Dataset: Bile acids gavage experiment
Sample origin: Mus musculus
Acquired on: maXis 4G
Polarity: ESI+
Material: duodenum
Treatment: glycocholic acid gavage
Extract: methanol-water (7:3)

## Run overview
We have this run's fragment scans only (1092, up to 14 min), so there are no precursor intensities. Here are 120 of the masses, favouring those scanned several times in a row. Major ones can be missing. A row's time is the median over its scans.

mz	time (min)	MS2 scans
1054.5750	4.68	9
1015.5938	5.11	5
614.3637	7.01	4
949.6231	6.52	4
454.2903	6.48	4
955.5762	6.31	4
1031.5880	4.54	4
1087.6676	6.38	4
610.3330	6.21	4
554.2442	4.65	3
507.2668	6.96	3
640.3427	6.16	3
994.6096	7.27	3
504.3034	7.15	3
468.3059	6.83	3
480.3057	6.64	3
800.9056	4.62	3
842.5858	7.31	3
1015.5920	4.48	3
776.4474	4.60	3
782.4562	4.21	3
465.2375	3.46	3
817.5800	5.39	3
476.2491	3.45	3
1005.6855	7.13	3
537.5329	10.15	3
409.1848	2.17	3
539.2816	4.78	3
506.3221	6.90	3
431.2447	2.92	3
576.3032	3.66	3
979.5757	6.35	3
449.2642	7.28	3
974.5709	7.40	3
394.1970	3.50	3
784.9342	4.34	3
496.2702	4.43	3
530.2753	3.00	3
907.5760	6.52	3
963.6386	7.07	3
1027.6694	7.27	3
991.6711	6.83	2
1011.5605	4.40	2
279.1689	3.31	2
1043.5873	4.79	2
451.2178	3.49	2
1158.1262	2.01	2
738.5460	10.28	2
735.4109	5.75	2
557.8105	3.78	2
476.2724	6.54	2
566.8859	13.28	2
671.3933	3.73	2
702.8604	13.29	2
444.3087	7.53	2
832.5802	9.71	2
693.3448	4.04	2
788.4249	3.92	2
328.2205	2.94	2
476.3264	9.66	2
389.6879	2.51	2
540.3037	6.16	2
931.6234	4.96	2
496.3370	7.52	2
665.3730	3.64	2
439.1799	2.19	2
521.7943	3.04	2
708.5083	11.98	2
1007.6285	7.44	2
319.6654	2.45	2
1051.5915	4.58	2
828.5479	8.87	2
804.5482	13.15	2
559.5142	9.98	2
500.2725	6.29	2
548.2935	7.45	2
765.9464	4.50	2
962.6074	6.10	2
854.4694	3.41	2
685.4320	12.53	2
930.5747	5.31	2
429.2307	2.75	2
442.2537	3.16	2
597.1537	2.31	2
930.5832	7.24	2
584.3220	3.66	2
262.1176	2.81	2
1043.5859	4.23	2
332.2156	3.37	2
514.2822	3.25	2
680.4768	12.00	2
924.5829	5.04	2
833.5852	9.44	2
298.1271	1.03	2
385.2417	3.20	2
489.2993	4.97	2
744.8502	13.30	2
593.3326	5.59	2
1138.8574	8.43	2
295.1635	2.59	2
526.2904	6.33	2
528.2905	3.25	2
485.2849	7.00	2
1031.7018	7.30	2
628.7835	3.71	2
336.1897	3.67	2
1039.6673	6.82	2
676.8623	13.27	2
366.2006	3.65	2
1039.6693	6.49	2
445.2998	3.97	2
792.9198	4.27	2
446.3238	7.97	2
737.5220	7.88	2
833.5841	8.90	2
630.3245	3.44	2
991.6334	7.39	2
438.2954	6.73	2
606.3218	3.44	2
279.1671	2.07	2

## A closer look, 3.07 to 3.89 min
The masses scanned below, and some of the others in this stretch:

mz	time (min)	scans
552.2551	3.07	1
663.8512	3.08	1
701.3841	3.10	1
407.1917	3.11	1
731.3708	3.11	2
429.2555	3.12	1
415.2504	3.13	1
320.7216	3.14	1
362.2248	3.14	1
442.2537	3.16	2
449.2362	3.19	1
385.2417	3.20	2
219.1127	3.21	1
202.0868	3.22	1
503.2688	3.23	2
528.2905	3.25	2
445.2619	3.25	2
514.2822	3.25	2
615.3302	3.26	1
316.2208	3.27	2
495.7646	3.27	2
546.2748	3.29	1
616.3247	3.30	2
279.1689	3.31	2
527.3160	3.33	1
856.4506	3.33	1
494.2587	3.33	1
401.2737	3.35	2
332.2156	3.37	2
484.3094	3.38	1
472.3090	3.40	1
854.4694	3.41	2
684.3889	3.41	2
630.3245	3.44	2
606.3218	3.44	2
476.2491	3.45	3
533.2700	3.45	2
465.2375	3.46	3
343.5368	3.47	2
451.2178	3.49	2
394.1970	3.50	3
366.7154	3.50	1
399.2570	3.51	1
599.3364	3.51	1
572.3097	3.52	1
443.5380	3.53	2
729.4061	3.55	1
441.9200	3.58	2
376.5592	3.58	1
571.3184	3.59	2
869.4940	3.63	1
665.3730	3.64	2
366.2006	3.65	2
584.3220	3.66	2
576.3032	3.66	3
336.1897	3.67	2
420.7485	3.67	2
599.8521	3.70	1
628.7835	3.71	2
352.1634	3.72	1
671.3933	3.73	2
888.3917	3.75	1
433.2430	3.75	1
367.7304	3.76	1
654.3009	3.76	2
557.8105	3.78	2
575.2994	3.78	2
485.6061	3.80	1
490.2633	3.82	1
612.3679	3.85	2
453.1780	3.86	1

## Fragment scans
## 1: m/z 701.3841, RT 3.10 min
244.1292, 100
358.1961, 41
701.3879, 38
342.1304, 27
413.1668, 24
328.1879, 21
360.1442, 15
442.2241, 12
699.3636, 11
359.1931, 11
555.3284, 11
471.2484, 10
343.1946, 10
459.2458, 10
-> Neutral losses: C6H10O4 to 555.3284. Tentative formulas, best first: C38H52F3N4O5+, score 0.23.

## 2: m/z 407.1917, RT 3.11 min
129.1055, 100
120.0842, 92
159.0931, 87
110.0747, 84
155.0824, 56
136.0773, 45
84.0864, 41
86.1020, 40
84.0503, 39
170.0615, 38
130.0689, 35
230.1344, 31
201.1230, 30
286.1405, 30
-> No annotation.

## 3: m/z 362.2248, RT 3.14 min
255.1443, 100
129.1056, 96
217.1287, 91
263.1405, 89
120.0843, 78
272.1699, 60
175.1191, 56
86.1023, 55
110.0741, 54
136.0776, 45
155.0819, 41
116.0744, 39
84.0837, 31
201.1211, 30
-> Small ions: 155.0819 C7H11N2O2+.

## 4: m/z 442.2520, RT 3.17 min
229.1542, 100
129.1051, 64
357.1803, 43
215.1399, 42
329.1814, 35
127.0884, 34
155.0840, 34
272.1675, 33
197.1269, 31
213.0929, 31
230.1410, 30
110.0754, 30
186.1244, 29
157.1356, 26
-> No confident match or formula.

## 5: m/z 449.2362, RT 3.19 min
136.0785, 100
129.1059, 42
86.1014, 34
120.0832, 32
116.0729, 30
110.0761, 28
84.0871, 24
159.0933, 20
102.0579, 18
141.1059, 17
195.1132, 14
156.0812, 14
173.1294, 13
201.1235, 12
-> Best ion formula, uncertain: C22H33N4O6+. A better scan would help confirm this. Much of the strong signal is not assigned to this ion.

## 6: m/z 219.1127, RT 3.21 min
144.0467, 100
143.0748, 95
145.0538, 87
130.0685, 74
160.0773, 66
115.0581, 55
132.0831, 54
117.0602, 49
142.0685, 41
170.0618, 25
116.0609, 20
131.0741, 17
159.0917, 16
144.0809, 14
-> Best ion formula, uncertain: C12H15N2O2+. Another ion of the same compound would help confirm this. Much of the strong signal is not assigned to this ion.

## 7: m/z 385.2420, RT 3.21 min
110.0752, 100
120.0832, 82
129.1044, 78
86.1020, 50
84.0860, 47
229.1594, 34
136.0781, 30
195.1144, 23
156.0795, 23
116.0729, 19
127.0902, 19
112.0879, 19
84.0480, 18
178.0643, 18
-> Best ion formula, uncertain: C18H33N4O5+. This spectrum alone may not be enough to confirm it. Much of the strong signal is not assigned to this ion.

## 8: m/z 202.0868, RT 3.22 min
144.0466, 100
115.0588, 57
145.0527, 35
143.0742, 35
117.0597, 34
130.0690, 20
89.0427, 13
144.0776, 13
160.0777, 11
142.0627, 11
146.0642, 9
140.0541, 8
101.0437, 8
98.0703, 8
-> Neutral losses: C2H2O to 160.0777.

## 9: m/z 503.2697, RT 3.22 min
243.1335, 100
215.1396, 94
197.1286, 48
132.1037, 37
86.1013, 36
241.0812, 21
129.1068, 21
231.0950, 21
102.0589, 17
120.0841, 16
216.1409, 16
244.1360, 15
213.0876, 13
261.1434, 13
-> Best ion formula, uncertain: C22H39N4O9+. Confidence 0.69.
Assigned peaks:
261.1434 C11H21N2O5+
243.1335 C11H19N2O4+
241.0812 C10H13N2O5+
215.1396 C10H19N2O3+
213.0876 C9H13N2O4+
197.1286 C10H17N2O2+
Possible structures for C22H38N4O9 [M+H]+ (probability):
CC(C)CC(N)C(=O)NC(CCC(=O)O)C(=O)NC(CCC(=O)O)C(=O)NC(CC(C)C)C(=O)O 0.15
other 0.85

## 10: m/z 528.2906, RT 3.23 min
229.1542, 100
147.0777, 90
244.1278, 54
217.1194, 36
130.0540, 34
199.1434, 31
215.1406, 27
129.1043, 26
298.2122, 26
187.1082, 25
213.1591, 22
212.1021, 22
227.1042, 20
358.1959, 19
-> Not annotated.

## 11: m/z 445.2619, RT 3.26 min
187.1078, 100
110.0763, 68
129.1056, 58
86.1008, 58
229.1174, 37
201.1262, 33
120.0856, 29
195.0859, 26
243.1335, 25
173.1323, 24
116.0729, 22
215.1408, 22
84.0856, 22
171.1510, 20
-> C20H37N4O7+; most likely C20H36N4O7 as [M+H]+. No structure assigned. A better scan would help confirm this. Confidence 0.73.
Assigned peaks:
243.1335 C11H19N2O4+
229.1174 C10H17N2O4+
215.1408 C13H17N3+•
201.1262 C12H15N3+•
195.0859 C7H15O6+
187.1078 C8H15N2O3+
173.1323 C13H17+

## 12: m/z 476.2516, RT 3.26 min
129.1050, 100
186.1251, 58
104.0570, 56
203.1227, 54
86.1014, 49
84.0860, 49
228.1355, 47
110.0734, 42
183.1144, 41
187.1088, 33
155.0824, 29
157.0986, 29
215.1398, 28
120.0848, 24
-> No annotation.

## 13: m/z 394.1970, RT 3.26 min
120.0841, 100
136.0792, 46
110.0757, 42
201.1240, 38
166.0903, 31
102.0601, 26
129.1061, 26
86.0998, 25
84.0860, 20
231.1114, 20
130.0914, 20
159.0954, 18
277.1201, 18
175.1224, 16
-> Ion formula C19H28N3O6+; adduct and structure open. A better scan would help confirm this. Much of the strong signal is not assigned to this ion.

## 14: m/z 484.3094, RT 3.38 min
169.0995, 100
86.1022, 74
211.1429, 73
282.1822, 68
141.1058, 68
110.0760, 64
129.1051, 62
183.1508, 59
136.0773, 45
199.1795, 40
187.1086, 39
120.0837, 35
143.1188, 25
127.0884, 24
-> Ion formula C23H42N5O6+; adduct and structure open. A better scan would help confirm this.

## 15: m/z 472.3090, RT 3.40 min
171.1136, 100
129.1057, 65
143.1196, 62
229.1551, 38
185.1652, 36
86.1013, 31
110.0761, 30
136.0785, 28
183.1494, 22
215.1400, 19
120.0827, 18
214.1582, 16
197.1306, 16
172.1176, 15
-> Unknown.

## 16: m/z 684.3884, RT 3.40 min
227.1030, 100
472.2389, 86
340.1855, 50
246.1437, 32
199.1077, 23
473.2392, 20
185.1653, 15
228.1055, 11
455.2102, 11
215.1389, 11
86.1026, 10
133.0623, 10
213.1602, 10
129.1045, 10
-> C31H54N7O10+; most likely C31H53N7O10 as [M+H]+. No structure assigned. Confidence 0.96. Likely class: Carboxylic acids and derivatives.
Assigned peaks:
473.2392 C23H37O10+
472.2389 C20H34N5O8+
455.2102 C15H31N6O10+
215.1389 C10H19N2O3+
213.1602 C11H21N2O2+
199.1077 C9H15N2O3+
185.1653 C10H21N2O+

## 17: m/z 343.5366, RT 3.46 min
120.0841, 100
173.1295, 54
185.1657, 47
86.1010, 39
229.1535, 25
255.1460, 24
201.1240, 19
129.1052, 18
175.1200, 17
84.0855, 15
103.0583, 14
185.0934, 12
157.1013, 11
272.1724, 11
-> Unknown.

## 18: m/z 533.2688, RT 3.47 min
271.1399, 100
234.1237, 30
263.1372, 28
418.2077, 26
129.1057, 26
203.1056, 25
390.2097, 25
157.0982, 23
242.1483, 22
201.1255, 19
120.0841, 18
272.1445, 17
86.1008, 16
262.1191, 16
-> Tentatively CC(C)C(NC(=O)CN)C(=O)NC(CC(N)=O)C(=O)NC(Cc1ccccc1)C(=O)N1CCCC1C(=O)O or a related isomer (C25H36N6O7, [M+H]+). A better scan would help confirm this. Confidence 0.56.
Assigned peaks:
418.2077 C20H28N5O5+
390.2097 C16H30N4O7+•
271.1399 C11H19N4O4+
262.1191 C13H16N3O3+
242.1483 C9H18N6O2+•
234.1237 C12H16N3O2+
203.1056 C11H13N3O+•
201.1255 C12H15N3+•

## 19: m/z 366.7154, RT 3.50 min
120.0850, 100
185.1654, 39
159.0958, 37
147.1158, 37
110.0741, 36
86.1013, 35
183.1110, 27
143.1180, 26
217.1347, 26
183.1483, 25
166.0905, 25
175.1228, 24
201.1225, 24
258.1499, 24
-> Small ions: 143.1180 C7H15N2O+.

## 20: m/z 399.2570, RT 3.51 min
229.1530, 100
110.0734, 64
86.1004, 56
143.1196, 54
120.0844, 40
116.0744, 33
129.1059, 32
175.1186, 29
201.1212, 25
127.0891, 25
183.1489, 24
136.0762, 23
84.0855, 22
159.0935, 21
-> Best ion formula, uncertain: C19H35N4O5+. A better scan would help confirm this.

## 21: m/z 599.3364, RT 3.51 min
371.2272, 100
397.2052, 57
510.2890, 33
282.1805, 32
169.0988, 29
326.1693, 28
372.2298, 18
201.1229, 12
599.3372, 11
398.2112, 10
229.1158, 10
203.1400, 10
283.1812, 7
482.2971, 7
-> C27H47N6O9+; most likely C27H46N6O9 as [M+H]+. No structure assigned. Confidence 0.93. Likely class: Polypeptides.
Assigned peaks:
599.3372 C27H47N6O9+ precursor
482.2971 C23H40N5O6+
397.2052 C13H29N6O8+
282.1805 C14H24N3O3+
201.1229 C9H17N2O3+

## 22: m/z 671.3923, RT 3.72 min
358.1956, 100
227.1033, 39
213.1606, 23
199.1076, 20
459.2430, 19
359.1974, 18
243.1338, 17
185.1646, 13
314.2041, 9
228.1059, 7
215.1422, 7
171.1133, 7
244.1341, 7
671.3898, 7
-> C31H55N6O10+; most likely C31H54N6O10 as [M+H]+. No structure assigned. Confidence 0.93.
Assigned peaks:
671.3898 C31H55N6O10+ precursor
314.2041 C10H28N5O6+
244.1341 C15H18NO2+
243.1338 C11H19N2O4+
215.1422 C15H19O+
213.1606 C11H21N2O2+
199.1076 C9H15N2O3+
185.1646 C10H21N2O+
171.1133 C8H15N2O2+

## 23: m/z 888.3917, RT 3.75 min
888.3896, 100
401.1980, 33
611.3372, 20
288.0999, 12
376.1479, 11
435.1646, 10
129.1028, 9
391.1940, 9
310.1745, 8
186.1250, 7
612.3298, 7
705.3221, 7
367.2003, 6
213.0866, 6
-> Small ions: 129.1028 C6H13N2O+.

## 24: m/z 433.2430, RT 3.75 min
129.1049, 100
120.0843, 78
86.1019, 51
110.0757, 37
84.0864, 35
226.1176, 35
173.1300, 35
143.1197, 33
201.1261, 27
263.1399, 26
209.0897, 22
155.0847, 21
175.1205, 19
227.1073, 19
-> Unknown.

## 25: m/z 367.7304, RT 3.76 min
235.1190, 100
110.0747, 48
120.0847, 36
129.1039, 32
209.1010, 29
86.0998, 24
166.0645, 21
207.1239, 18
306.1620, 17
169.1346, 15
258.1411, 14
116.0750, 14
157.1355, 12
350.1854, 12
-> No annotation.

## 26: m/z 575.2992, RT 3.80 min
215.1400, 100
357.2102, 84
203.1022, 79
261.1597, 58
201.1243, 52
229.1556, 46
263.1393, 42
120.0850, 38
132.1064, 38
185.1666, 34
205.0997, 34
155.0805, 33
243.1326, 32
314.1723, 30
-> No confident match or formula.

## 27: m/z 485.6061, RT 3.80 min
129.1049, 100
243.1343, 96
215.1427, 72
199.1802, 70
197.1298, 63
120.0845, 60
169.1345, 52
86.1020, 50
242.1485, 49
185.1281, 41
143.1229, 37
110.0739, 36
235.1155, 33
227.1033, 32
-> Not annotated.

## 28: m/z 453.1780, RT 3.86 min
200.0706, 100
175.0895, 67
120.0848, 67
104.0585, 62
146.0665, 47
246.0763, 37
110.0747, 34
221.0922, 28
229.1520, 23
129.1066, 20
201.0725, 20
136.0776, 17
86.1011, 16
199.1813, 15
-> C20H29N4O6S+; most likely C20H28N4O6S as [M+H]+. No structure assigned. Confidence 0.91.
Assigned peaks:
221.0922 C11H13N2O3+
199.1813 C11H23N2O+
175.0895 C7H15N2OS+
120.0848 C5H14NS+
Possible structures for C20H28N4O6S [M+H]+ (probability):
CSCCC(NC(C)=O)C(=O)NC(CC(N)=O)C(=O)NC(Cc1ccccc1)C(=O)O (in silico) 0.23
other 0.77

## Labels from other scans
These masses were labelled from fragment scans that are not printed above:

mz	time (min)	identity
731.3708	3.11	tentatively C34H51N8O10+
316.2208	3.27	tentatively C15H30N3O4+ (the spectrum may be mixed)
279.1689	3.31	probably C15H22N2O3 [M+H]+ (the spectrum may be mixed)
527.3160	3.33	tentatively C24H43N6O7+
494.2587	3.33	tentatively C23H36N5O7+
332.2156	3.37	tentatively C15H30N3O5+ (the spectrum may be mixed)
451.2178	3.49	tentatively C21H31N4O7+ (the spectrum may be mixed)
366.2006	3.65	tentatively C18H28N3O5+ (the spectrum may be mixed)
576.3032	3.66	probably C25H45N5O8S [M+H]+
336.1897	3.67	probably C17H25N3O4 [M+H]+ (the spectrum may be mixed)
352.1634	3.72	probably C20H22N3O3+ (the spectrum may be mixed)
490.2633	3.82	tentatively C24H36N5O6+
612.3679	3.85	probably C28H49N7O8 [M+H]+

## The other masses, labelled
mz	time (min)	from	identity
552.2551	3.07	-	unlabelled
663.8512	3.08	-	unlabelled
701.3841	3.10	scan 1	unlabelled
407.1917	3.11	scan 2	unlabelled
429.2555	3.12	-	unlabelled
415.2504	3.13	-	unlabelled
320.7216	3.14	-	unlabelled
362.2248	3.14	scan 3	unlabelled
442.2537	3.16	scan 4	unlabelled
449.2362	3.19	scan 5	tentatively C22H33N4O6+ (the spectrum may be mixed)
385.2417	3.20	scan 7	tentatively C18H33N4O5+ (the spectrum may be mixed)
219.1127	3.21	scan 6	tentatively C12H15N2O2+ (the spectrum may be mixed)
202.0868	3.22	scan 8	unlabelled
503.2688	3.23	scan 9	tentatively C22H39N4O9+
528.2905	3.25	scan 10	unlabelled
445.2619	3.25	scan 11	probably C20H36N4O7 [M+H]+
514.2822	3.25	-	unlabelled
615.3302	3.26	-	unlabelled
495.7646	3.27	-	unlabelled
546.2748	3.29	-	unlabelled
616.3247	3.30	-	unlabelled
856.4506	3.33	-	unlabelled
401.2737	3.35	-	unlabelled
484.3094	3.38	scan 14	probably C23H42N5O6+
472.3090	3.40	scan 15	unlabelled
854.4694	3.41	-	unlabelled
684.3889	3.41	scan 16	probably C31H53N7O10 [M+H]+
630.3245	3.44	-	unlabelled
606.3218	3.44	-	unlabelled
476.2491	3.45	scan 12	unlabelled
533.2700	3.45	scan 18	tentatively CC(C)C(NC(=O)CN)C(=O)NC(CC(N)=O)C(=O)NC(Cc1ccccc1)C(=O)N1CCCC1C(=O)O or an isomer, C25H36N6O7 [M+H]+
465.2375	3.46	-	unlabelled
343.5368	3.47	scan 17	unlabelled
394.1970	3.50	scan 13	probably C19H28N3O6+ (the spectrum may be mixed)
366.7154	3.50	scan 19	unlabelled
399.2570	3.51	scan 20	tentatively C19H35N4O5+
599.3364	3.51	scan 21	probably C27H46N6O9 [M+H]+
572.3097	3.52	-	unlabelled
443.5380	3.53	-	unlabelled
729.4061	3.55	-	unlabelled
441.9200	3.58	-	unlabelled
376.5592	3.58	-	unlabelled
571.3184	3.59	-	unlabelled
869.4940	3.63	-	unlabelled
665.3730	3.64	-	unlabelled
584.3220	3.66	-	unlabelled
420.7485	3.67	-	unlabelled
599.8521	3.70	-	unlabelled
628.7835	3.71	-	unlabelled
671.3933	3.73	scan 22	probably C31H54N6O10 [M+H]+
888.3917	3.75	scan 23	unlabelled
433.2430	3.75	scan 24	unlabelled
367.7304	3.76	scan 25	unlabelled
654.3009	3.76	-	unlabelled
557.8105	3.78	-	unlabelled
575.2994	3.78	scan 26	unlabelled
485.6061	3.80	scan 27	unlabelled
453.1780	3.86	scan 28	probably C20H28N4O6S [M+H]+